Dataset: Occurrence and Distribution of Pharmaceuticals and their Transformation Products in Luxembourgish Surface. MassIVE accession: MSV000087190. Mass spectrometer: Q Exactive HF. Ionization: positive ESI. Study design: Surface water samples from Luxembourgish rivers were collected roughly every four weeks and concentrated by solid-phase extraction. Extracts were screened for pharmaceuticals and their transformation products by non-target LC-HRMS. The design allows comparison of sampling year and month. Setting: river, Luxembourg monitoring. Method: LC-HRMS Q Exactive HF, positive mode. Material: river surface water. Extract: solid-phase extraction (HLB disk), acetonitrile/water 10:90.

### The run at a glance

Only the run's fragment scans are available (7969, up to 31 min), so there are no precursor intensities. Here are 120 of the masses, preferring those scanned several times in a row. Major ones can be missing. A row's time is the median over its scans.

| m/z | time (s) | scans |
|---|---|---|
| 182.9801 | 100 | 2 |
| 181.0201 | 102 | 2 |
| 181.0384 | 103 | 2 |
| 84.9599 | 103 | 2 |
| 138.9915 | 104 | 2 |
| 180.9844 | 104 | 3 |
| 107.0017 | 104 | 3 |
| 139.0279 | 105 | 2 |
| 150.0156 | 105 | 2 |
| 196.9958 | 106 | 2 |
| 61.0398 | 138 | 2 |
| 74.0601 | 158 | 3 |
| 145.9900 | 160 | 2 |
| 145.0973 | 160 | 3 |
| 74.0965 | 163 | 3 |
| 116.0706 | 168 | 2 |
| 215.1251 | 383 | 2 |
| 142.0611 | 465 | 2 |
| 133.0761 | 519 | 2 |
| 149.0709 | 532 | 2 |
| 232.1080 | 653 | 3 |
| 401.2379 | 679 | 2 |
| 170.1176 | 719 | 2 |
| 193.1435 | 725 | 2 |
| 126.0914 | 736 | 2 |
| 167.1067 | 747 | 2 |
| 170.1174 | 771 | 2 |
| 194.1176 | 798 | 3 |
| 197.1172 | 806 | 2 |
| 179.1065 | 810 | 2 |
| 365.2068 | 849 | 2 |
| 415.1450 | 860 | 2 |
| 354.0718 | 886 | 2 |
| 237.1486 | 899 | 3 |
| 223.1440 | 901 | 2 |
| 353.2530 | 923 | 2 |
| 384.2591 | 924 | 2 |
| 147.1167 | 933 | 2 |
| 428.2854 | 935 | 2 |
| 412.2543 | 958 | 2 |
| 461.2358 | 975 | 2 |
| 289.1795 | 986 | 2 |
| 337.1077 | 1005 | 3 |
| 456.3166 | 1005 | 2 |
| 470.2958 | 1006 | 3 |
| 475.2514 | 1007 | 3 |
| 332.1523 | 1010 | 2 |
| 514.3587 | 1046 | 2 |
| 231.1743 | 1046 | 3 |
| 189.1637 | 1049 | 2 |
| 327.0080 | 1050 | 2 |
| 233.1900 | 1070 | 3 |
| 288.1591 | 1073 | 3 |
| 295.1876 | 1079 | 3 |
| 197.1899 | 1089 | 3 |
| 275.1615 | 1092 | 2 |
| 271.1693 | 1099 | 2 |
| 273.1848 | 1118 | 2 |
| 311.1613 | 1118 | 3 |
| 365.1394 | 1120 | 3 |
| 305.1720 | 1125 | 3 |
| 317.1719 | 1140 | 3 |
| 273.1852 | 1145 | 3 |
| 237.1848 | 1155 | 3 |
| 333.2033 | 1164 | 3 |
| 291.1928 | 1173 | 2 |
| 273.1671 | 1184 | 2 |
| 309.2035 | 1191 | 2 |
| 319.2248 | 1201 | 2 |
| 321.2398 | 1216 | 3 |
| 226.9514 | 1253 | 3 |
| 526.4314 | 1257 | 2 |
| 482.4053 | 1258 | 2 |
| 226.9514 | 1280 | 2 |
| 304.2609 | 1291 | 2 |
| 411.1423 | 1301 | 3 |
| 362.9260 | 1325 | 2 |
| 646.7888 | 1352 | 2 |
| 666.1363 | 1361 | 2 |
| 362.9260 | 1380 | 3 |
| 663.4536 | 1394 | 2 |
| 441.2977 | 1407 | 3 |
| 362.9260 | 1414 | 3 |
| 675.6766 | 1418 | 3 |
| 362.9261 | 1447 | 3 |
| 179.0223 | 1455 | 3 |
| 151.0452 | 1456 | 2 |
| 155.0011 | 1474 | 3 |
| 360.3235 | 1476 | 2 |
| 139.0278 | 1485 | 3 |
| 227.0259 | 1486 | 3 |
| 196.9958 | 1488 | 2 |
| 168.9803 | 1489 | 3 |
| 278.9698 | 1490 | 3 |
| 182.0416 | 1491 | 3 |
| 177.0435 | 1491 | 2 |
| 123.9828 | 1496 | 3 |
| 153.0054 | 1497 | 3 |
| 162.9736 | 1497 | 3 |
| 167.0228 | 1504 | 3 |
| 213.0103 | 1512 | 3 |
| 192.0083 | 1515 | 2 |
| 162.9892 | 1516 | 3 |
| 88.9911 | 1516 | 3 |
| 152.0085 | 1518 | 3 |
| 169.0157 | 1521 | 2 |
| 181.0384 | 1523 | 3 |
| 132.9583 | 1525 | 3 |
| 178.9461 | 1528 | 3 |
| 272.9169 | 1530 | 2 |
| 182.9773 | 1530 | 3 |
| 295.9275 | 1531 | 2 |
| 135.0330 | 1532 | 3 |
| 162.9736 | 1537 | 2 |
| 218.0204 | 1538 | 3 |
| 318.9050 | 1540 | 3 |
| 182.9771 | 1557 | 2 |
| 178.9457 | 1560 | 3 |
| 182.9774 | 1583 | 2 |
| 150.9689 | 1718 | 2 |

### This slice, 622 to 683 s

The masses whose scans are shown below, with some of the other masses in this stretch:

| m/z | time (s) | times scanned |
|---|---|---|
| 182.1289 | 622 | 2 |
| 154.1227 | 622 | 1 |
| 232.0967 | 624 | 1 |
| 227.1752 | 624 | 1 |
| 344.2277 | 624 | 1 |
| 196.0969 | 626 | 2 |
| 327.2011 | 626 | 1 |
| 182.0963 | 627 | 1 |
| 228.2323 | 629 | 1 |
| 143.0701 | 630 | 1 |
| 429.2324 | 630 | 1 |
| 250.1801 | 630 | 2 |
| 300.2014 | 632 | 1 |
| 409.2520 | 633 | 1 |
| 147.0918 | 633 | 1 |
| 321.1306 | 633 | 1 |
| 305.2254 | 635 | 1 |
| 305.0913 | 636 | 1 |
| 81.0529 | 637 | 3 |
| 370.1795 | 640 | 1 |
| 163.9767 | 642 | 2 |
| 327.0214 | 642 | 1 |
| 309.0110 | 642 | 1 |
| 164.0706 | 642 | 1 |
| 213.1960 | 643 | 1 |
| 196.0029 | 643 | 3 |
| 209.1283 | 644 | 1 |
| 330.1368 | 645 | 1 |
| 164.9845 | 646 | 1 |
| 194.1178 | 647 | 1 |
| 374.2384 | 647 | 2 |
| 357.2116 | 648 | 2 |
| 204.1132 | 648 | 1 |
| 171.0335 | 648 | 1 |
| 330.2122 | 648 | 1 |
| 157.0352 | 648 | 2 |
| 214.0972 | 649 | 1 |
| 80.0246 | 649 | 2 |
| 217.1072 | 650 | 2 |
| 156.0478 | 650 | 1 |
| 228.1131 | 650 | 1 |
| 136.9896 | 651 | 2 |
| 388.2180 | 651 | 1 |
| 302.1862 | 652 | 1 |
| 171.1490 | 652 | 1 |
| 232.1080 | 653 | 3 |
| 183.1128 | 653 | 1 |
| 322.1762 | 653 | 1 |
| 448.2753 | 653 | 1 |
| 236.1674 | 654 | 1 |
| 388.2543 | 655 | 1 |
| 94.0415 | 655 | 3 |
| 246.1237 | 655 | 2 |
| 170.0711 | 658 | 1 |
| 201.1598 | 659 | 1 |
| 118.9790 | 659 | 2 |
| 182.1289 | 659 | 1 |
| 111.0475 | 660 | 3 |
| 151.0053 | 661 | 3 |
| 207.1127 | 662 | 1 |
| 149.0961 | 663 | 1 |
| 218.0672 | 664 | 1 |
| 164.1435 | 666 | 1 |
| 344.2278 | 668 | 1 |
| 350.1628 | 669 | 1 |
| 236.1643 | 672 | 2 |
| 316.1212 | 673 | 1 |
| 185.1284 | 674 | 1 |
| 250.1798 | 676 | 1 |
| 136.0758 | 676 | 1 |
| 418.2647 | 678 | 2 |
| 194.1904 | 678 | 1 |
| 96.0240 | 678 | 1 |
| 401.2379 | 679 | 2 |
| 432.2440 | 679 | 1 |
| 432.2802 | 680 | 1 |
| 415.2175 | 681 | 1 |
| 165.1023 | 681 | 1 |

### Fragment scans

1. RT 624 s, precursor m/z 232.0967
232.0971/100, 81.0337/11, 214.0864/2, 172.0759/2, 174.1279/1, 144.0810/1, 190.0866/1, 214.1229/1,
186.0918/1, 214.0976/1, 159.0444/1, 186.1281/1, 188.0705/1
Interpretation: Composition C13H14NO3+; not identified further. Confidence 0.97.
Annotated peaks:
  81.0337 C5H5O+ (loss of C8H9NO2)
  144.0810 C10H10N+ (loss of C3H4O3)
  159.0444 C10H7O2+ (loss of C3H7NO)
  172.0759 C11H10NO+ (loss of C2H4O2)
  186.0918 C12H12NO+ (loss of CH2O2)
  188.0705 C11H10NO2+ (loss of C2H4O)
  190.0866 C11H12NO2+ (loss of C2H2O)
  214.0864 C13H12NO2+ (loss of H2O)
  232.0971 C13H14NO3+ precursor

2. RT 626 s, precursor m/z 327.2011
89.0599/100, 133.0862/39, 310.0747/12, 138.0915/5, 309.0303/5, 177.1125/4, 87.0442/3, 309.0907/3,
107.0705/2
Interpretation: heptaethylene glycol, OCCOCCOCCOCCOCCOCCOCCO or a close isomer (C14H30O8, [M+H]+). Confidence 0.93. Class: Organooxygen compounds.
Possible structures for C14H30O8 [M+H]+ (probability):
  heptaethylene glycol, OCCOCCOCCOCCOCCOCCOCCO, p=0.48
  other, p=0.52
Annotated peaks:
  89.0599 C4H9O2+
  133.0862 C6H13O3+ (loss of C8H18O5)
  177.1125 C8H17O4+ (loss of C6H14O4)

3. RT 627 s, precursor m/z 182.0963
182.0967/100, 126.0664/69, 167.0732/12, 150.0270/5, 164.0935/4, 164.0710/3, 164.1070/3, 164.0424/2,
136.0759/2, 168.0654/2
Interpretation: No confident match or formula.

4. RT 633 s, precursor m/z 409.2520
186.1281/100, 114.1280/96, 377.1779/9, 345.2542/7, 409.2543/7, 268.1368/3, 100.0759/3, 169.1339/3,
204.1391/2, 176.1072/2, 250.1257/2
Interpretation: Formula candidates: C22H37N2O3S+ 0.84. If right, neutral C22H36N2O3S, [M+H]+. Under C22H37N2O3S+: fragment formulas: 345.2542 C21H33N2O2+, 186.1281 C13H16N+, 114.1280 C7H16N+.

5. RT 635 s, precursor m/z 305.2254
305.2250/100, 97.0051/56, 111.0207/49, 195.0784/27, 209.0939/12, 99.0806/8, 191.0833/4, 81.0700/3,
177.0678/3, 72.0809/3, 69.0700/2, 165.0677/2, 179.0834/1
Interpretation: Fragments with one fitting formula: 99.0806 C6H11O+, 81.0700 C6H9+.

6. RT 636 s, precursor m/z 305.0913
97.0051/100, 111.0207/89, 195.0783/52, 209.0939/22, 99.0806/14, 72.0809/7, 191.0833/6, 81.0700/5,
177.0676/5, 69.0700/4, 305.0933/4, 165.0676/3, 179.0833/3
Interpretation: Ion formula probably C9H23O7P2+. Confidence 0.89. Class: Organic phosphonic acids and derivatives.
Annotated peaks:
  81.0700 C6H9+
  97.0051 CH6O3P+
  99.0806 C6H11O+
  111.0207 C2H8O3P+ (loss of C7H15O4P)
  177.0676 C7H14O3P+
  191.0833 C8H16O3P+
  195.0783 C7H16O4P+ (loss of C2H7O3P)
  209.0939 C8H18O4P+ (loss of CH5O3P)
  305.0933 C9H23O7P2+ precursor

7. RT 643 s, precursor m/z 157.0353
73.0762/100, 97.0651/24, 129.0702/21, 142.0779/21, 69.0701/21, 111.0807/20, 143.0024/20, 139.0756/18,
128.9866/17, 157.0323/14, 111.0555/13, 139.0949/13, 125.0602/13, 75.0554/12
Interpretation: Ion formula probably C4H13O2S2+. This ion alone may not settle the call.

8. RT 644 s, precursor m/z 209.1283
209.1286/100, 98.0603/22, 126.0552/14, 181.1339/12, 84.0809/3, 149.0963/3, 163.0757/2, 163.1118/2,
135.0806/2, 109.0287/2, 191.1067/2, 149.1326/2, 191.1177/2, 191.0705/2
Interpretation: Composition C11H17N2O2+; not identified further. Confidence 0.93.
Annotated peaks:
  84.0809 C5H10N+ (loss of C6H7NO2)
  98.0603 C5H8NO+ (loss of C6H9NO)
  109.0287 C6H5O2+ (loss of C5H12N2)
  126.0552 C6H8NO2+ (loss of C5H9N)
  135.0806 C9H11O+ (loss of C2H6N2O)
  149.0963 C10H13O+ (loss of CH4N2O)
  163.0757 C10H11O2+ (loss of CH6N2)
  181.1339 C10H17N2O+ (loss of CO)
  191.1177 C11H15N2O+ (loss of H2O)
  209.1286 C11H17N2O2+ precursor

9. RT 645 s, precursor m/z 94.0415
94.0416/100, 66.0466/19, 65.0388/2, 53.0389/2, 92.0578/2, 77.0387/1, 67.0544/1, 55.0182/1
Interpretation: Precursor loses CO to 66.0466. Fragments with one fitting formula: 77.0387 C6H5+, 65.0388 C5H5+, 53.0389 C4H5+.

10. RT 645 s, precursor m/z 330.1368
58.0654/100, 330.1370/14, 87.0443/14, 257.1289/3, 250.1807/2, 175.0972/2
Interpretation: Ion formula probably C15H24NO5S+. Confidence 0.63.
Possible structures for C15H23NO5S [M+H]+ (probability):
  CN(C)CC1CCCCC1(O)c1cccc(OS(=O)(=O)O)c1, p=0.14
  other, p=0.86
Annotated peaks:
  58.0654 C3H8N+
  87.0443 C4H7O2+
  330.1370 C15H24NO5S+ precursor

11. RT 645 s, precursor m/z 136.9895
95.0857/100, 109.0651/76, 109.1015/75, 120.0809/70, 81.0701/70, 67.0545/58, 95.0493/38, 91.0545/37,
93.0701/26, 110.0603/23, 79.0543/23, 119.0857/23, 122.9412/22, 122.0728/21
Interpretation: Unassigned.

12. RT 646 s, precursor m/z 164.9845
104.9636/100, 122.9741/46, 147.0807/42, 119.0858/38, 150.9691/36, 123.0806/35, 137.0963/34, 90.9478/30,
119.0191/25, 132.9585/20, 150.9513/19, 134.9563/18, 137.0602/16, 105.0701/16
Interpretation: Likely iron adduct ion: FeC3H9O4+. This scan alone may not settle the call. Confidence 0.95.

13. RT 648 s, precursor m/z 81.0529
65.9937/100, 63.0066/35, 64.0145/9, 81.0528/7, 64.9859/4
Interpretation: Ion formula probably C5H6N+. The selected precursor is its M+1 isotope peak.

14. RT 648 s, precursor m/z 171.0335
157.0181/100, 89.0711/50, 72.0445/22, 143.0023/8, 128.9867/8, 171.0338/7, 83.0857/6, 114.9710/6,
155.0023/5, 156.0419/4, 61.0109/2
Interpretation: Likely calcium adduct ion: CaC7H10NNa+. Confidence 0.72.

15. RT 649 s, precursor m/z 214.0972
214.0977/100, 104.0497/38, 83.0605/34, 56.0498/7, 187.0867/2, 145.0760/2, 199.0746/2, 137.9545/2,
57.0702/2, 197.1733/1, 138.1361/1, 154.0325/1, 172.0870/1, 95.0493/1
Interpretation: Composition C12H12N3O+; not identified further. Confidence 0.99. Class: Azoles.
Annotated peaks:
  56.0498 C3H6N+ (loss of C9H6N2O)
  83.0605 C4H7N2+ (loss of C8H5NO)
  104.0497 C7H6N+ (loss of C5H6N2O)
  145.0760 C9H9N2+ (loss of C3H3NO)
  187.0867 C11H11N2O+ (loss of HCN)
  214.0977 C12H12N3O+ precursor

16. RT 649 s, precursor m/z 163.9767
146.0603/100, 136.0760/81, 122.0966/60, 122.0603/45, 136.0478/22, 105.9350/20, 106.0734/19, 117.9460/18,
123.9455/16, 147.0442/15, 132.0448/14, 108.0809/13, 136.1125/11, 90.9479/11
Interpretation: Likely inorganic or metal-containing ion. Confidence 0.80.

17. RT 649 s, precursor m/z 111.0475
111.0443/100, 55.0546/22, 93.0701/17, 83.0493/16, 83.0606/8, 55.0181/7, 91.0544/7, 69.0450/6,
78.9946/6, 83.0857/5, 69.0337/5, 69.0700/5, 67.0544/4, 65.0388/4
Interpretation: No annotation.

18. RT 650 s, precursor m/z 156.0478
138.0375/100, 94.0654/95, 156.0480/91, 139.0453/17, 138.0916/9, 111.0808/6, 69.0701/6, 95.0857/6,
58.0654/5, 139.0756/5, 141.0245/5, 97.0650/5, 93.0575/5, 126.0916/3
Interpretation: Likely formula C7H9NOS ([M+H]+, ion C7H10NOS+). Confidence 0.88.
Possible structures for C7H9NOS [M+H]+ (probability):
  N-(2-methylsulfanylphenyl)hydroxylamine, CSc1ccccc1NO, p=0.34
  2-methylsulfinylaniline, CS(=O)c1ccccc1N, p=0.04
  other, p=0.62
Annotated peaks:
  58.0654 C3H8N+ (loss of C4H2OS)
  69.0701 C5H9+ (loss of C2HNOS)
  94.0654 C6H8N+ (loss of CH2OS)
  97.0650 C6H9O+ (loss of CHNS)
  138.0375 C7H8NS+ (loss of H2O)
  139.0453 C7H9NS+•
  156.0480 C7H10NOS+ precursor

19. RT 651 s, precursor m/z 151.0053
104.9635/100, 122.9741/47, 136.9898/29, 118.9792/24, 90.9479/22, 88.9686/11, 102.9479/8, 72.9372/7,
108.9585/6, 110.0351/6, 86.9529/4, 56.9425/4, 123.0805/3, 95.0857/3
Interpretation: Likely inorganic or metal-containing ion. Confidence 0.80.

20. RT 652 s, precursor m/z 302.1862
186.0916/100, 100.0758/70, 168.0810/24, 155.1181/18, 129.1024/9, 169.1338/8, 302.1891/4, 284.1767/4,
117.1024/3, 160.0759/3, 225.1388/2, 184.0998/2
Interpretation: Likely formula C17H23N3O2 ([M+H]+, ion C17H24N3O2+). Confidence 0.83.
Annotated peaks:
  100.0758 C5H10NO+
  129.1024 C6H13N2O+ (loss of C11H11NO)
  155.1181 C8H15N2O+ (loss of C9H9NO)
  168.0810 C12H10N+ (loss of C5H14N2O2)
  169.1338 C9H17N2O+ (loss of C8H7NO)
  186.0916 C12H12NO+ (loss of C5H12N2O)
  302.1891 C17H24N3O2+ precursor

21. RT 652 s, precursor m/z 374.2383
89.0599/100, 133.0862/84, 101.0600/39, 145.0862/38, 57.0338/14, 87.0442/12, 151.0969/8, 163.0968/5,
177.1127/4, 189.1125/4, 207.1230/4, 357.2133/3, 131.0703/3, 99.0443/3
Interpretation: [M+NH4]+ of C15H32O9; a weak lead is 1,3-bis[2-[2-(2-hydroxyethoxy)ethoxy]ethoxy]propan-2-ol, OCCOCCOCCOCC(O)COCCOCCOCCO or something close to it. Confidence 0.51. Class: Glycerolipids.
Possible structures for C15H32O9 [M+NH4]+ (probability):
  1,3-bis[2-[2-(2-hydroxyethoxy)ethoxy]ethoxy]propan-2-ol, OCCOCCOCCOCC(O)COCCOCCOCCO, p=0.32
  OCCOCCOCC(COCCOCCO)OCCOCCO, p=0.07
  OCCOCCOCCOCCOCCOCCOCC(O)CO, p=0.04
  other, p=0.57
Annotated peaks:
  57.0338 C3H5O+
  87.0442 C4H7O2+
  89.0599 C4H9O2+
  101.0600 C5H9O2+
  133.0862 C6H13O3+
  145.0862 C7H13O3+
  151.0969 C6H15O4+
  163.0968 C7H15O4+
  177.1127 C8H17O4+
  189.1125 C9H17O4+

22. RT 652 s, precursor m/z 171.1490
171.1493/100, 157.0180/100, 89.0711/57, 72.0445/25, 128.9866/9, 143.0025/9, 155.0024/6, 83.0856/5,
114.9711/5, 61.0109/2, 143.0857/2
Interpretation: Ion formula probably C9H19N2O+.

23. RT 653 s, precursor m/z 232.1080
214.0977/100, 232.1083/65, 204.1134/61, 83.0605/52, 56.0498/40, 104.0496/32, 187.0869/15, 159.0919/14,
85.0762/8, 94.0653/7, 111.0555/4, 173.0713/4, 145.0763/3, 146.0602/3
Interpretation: 4-Formylaminoantipyrine, C12H13N3O2, [M+H]+, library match (level 2). SMILES Cc1c(NC=O)c(=O)n(-c2ccccc2)n1C. (Organoheterocyclic compounds / Azoles).
Annotated peaks:
  56.0498 C3H6N+ (loss of C9H8N2O2)
  83.0605 C4H7N2+ (loss of C8H7NO2)
  85.0762 C4H9N2+ (loss of C8H5NO2)
  94.0653 C6H8N+ (loss of C6H6N2O2)
  104.0496 C7H6N+ (loss of C5H8N2O2)
  111.0555 C5H7N2O+ (loss of C7H7NO)
  145.0763 C9H9N2+ (loss of C3H5NO2)
  146.0602 C9H8NO+ (loss of C3H6N2O)
  159.0919 C10H11N2+ (loss of C2H3NO2)
  173.0713 C10H9N2O+ (loss of C2H5NO)
  187.0869 C11H11N2O+ (loss of CH3NO)
  204.1134 C11H14N3O+ (loss of CO)
  214.0977 C12H12N3O+ (loss of H2O)
  232.1083 C12H14N3O2+ precursor

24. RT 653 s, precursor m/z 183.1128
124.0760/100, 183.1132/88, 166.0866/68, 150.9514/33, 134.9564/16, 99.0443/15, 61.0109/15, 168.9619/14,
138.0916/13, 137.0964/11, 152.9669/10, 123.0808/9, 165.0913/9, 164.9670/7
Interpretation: Likely formula C9H14N2O2 ([M+H]+, ion C9H15N2O2+). Confidence 0.78.
Annotated peaks:
  99.0443 C5H7O2+ (loss of C4H8N2)
  123.0808 C8H11O+ (loss of CH4N2O)
  124.0760 C7H10NO+ (loss of C2H5NO)
  138.0916 C8H12NO+ (loss of CH3NO)
  166.0866 C9H12NO2+ (loss of NH3)
  183.1132 C9H15N2O2+ precursor

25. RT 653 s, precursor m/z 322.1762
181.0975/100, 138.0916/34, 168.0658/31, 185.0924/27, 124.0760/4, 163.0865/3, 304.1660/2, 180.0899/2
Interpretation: Formula C16H23N3O4 ([M+H]+), rings plus double bonds: 7. No structure assigned.
Annotated peaks:
  138.0916 C8H12NO+ (loss of C8H12N2O3)
  168.0658 C8H10NO3+ (loss of C8H14N2O)
  181.0975 C9H13N2O2+ (loss of C7H11NO2)
  185.0924 C8H13N2O3+ (loss of C8H11NO)

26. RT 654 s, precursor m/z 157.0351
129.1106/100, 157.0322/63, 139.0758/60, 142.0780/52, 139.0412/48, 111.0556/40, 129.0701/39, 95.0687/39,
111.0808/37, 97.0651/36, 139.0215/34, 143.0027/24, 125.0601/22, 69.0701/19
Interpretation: Ion formula probably C4H13O2S2+. This ion alone may not settle the call.

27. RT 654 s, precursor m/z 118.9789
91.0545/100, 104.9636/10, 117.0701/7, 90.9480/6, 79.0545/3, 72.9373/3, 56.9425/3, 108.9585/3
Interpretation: No confident match or formula.

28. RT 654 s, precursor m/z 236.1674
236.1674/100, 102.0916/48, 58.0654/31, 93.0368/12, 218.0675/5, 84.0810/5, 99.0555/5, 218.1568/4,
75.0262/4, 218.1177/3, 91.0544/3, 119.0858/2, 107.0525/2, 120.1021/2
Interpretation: Formula candidates: C11H26NO2S+ 0.68. If right, neutral C11H25NO2S, [M+H]+. Under C11H26NO2S+: fragments: 218.1568 C11H24NOS+, 119.0858 C9H11+, 102.0916 C5H12NO+, 93.0368 C3H9OS+, 91.0544 C7H7+, 84.0810 C5H10N+, 75.0262 C3H7S+, 58.0654 C3H8N+.

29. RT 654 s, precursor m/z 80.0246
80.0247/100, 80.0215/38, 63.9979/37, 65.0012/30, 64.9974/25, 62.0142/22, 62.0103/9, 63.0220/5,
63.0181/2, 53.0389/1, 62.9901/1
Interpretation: Composition C2H7OS+; not identified further. The selected precursor is its M+1 isotope peak.

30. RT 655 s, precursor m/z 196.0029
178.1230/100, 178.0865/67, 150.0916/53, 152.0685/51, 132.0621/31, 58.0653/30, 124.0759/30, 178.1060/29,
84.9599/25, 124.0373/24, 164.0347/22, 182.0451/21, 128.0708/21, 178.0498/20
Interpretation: Likely iron adduct ion: FeC4H12O5+. This scan alone may not settle the call. Confidence 0.95.

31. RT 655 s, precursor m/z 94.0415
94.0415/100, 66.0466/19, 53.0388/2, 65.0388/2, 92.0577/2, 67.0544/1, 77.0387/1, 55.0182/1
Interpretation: Precursor loses CO to 66.0466. Fragments with one fitting formula: 77.0387 C6H5+, 65.0388 C5H5+, 53.0388 C4H5+.

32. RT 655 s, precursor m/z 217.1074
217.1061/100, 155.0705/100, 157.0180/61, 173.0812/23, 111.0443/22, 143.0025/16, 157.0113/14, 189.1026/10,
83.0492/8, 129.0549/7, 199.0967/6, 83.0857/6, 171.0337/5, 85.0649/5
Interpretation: Likely formula C10H16O5 ([M+H]+, ion C10H17O5+). This scan alone may not settle the call. Confidence 0.75.
Possible structures (probability):
  Lactone G (AA-DEG), O=C1CCCCC(=O)OCCOCCO1 as [M+H]+, p=0.17
  bis(2-hydroxyethyl) hexanedioate, O=C(CCCCC(=O)OCCO)OCCO as [M+H-H2O]+, p=0.05
  other, p=0.78
Annotated peaks:
  83.0492 C5H7O+ (loss of C5H10O4)
  83.0857 C6H11+ (loss of C4H6O5)
  85.0649 C5H9O+ (loss of C5H8O4)
  111.0443 C6H7O2+ (loss of C4H10O3)
  129.0549 C6H9O3+ (loss of C4H8O2)
  155.0705 C8H11O3+ (loss of C2H6O2)
  173.0812 C8H13O4+ (loss of C2H4O)
  199.0967 C10H15O4+ (loss of H2O)
  217.1061 C10H17O5+ precursor

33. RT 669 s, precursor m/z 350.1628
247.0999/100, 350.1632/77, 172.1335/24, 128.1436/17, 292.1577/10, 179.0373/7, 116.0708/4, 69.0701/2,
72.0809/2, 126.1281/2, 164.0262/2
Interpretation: Likely formula C18H24ClN3O2 ([M+H]+, ion C18H25ClN3O2+). Confidence 0.99. Class: Quinolines and derivatives.
Possible structures for C18H24ClN3O2 [M+H]+ (probability):
  CCN(CCCC(C)Nc1ccnc2cc(Cl)ccc12)CC(=O)O (in silico), p=0.19
  other, p=0.81
Annotated peaks:
  116.0708 C5H10NO2+
  128.1436 C8H18N+
  172.1335 C9H18NO2+ (loss of C9H7ClN2)
  179.0373 C9H8ClN2+ (loss of C9H17NO2)
  247.0999 C14H16ClN2+ (loss of C4H9NO2)
  292.1577 C16H23ClN3+ (loss of C2H2O2)
  350.1632 C18H25ClN3O2+ precursor

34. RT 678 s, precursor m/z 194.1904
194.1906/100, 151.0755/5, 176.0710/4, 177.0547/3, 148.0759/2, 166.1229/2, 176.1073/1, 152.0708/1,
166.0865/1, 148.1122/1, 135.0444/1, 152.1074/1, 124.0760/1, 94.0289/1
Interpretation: Unassigned.

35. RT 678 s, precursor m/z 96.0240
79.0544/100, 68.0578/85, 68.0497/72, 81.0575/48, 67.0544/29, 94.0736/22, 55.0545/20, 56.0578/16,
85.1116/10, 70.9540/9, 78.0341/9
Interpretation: No confident match or formula.

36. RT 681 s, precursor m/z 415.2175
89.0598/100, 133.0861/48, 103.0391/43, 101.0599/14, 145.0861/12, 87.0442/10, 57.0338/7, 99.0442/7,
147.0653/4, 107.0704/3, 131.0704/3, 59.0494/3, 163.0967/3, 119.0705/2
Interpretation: Likely formula C17H34O11 ([M+H]+, ion C17H35O11+). Confidence 0.99. Class: Glycerolipids.
Annotated peaks:
  57.0338 C3H5O+
  87.0442 C4H7O2+
  89.0598 C4H9O2+
  99.0442 C5H7O2+
  101.0599 C5H9O2+
  103.0391 C4H7O3+
  133.0861 C6H13O3+
  145.0861 C7H13O3+
  147.0653 C6H11O4+

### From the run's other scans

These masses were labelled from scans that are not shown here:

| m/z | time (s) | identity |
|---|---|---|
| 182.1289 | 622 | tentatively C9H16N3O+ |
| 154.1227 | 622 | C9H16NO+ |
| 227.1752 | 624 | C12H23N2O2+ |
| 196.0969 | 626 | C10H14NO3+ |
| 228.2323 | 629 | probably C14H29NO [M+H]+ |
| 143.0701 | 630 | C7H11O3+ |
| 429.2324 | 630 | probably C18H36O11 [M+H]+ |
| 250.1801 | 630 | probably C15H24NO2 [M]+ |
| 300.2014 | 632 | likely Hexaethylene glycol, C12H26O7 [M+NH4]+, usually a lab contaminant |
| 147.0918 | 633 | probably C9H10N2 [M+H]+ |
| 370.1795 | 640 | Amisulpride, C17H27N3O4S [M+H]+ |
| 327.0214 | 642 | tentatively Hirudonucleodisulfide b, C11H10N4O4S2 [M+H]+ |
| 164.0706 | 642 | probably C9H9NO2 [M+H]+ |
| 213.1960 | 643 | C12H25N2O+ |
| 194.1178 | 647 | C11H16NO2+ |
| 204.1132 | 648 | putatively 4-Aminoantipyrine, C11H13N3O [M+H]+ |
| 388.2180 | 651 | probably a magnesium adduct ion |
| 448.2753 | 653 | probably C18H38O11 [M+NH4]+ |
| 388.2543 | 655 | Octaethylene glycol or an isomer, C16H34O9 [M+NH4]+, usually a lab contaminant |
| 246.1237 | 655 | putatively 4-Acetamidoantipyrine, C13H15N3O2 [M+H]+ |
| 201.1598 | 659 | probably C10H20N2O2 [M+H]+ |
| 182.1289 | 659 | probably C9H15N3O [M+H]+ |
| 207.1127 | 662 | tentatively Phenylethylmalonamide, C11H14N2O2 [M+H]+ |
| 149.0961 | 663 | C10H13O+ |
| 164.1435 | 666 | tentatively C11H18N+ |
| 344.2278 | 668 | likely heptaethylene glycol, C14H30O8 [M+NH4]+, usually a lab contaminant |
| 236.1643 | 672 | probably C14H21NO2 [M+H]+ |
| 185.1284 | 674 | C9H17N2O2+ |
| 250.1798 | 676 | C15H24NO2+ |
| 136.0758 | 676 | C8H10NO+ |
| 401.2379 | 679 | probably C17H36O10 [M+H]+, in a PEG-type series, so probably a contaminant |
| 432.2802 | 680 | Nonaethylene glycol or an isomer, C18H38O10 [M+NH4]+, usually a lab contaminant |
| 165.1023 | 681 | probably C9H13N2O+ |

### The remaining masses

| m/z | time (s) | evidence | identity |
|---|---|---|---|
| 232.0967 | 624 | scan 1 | C13H14NO3+ |
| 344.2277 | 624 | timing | probably [M+NH4]+ of the molecule that gives 327.2011 (heptaethylene glycol or an isomer), usually a lab contaminant |
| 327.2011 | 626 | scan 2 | heptaethylene glycol or an isomer, C14H30O8 [M+H]+, usually a lab contaminant |
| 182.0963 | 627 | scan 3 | unlabelled |
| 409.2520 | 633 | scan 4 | unlabelled |
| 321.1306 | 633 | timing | probably [M+K]+ of the molecule that gives 300.2014 (likely Hexaethylene glycol), usually a lab contaminant |
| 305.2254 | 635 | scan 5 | unlabelled |
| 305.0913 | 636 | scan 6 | tentatively C9H23O7P2+ |
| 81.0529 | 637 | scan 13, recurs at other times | perhaps an isotope peak of C5H6N+ (perhaps background, or a peak's tail) |
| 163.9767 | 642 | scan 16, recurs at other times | probably an inorganic or metal-containing ion (perhaps background, or a peak's tail) |
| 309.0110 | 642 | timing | probably [M+H-H2O]+ of the molecule that gives 327.0214 (tentatively Hirudonucleodisulfide b) |
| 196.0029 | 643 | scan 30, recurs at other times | probably an iron adduct ion (perhaps background, or a peak's tail) |
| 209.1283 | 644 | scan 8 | C11H17N2O2+ |
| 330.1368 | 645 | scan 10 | tentatively C15H24NO5S+ |
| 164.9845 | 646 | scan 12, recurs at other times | probably an iron adduct ion (perhaps background, or a peak's tail) |
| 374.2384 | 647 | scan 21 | tentatively 1,3-bis[2-[2-(2-hydroxyethoxy)ethoxy]ethoxy]propan-2-ol or an isomer, C15H32O9 [M+NH4]+, usually a lab contaminant |
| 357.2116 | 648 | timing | probably [M+H]+ of the molecule that gives 374.2384 (C15H32O9), usually a lab contaminant |
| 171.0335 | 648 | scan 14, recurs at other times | probably a calcium adduct ion (perhaps background, or a peak's tail) |
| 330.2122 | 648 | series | probably a PEG-type polymer or detergent, one of a series 44.026 Da apart in neutral mass |
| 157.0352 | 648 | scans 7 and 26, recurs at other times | tentatively C4H13O2S2+ (perhaps background, or a peak's tail) |
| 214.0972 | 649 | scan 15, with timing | probably [M+H-H2O]+ of the molecule that gives 232.1080 (putatively 4-Formylaminoantipyrine) |
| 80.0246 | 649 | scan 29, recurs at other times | perhaps an isotope peak of C2H7OS+ (perhaps background, or a peak's tail) |
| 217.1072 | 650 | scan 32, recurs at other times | probably C10H16O5 [M+H]+ (perhaps background, or a peak's tail) |
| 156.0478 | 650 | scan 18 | probably C7H9NOS [M+H]+ |
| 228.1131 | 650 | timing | probably [M+H-H2O]+ of the molecule that gives 246.1237 (putatively 4-Acetamidoantipyrine) |
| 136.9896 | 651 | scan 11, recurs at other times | unlabelled (perhaps background, or a peak's tail) |
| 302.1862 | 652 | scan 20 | probably C17H23N3O2 [M+H]+ |
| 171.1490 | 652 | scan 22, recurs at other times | tentatively C9H19N2O+ (perhaps background, or a peak's tail) |
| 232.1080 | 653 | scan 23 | putatively 4-Formylaminoantipyrine, C12H13N3O2 [M+H]+ |
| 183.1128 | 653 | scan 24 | probably C9H14N2O2 [M+H]+ |
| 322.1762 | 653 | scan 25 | probably C16H23N3O4 [M+H]+ |
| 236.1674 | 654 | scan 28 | unlabelled |
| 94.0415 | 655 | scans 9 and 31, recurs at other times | unlabelled (perhaps background, or a peak's tail) |
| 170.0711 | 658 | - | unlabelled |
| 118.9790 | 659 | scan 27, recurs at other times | unlabelled (perhaps background, or a peak's tail) |
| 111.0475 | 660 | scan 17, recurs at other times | unlabelled (perhaps background, or a peak's tail) |
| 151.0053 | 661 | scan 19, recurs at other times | probably an inorganic or metal-containing ion (perhaps background, or a peak's tail) |
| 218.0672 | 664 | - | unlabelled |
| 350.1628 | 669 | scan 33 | probably C18H24ClN3O2 [M+H]+ |
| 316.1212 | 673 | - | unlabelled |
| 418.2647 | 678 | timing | probably [M+NH4]+ of the molecule that gives 401.2379 (C17H36O10), in a PEG-type series, so probably a contaminant |
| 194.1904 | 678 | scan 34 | unlabelled |
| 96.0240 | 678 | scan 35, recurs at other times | unlabelled (perhaps background, or a peak's tail) |
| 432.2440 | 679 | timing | probably [M+NH4]+ of the molecule that gives 415.2175 (C17H34O11) |
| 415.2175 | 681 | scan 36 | probably C17H34O11 [M+H]+ |

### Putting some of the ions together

- At 626 s, 2 masses probably come from one molecule, heptaethylene glycol or an isomer (C14H30O8), usually a lab contaminant: 327.2011 [M+H]+ and 344.2277 [M+NH4]+.
- At 632 s, 2 masses probably come from one molecule, likely Hexaethylene glycol (C12H26O7), usually a lab contaminant: 300.2014 [M+NH4]+ and 321.1306 [M+K]+.
- At 642 s, 2 masses probably come from one molecule, tentatively Hirudonucleodisulfide b (C11H10N4O4S2): 327.0214 [M+H]+ and 309.0110 [M+H-H2O]+.
- At 647 s, 2 masses probably come from one molecule, tentatively 1,3-bis[2-[2-(2-hydroxyethoxy)ethoxy]ethoxy]propan-2-ol or an isomer (C15H32O9), usually a lab contaminant: 374.2384 [M+NH4]+ and 357.2116 [M+H]+.
- At 653 s, 2 masses probably come from one molecule, putatively 4-Formylaminoantipyrine (C12H13N3O2): 232.1080 [M+H]+ and 214.0972 [M+H-H2O]+.
- At 655 s, 2 masses probably come from one molecule, putatively 4-Acetamidoantipyrine (C13H15N3O2): 246.1237 [M+H]+ and 228.1131 [M+H-H2O]+.
- At 679 s, 2 masses probably come from one molecule, C17H36O10, in a PEG-type series, so probably a contaminant: 401.2379 [M+H]+ and 418.2647 [M+NH4]+.
- At 681 s, 2 masses probably come from one molecule, C17H34O11: 415.2175 [M+H]+ and 432.2440 [M+NH4]+.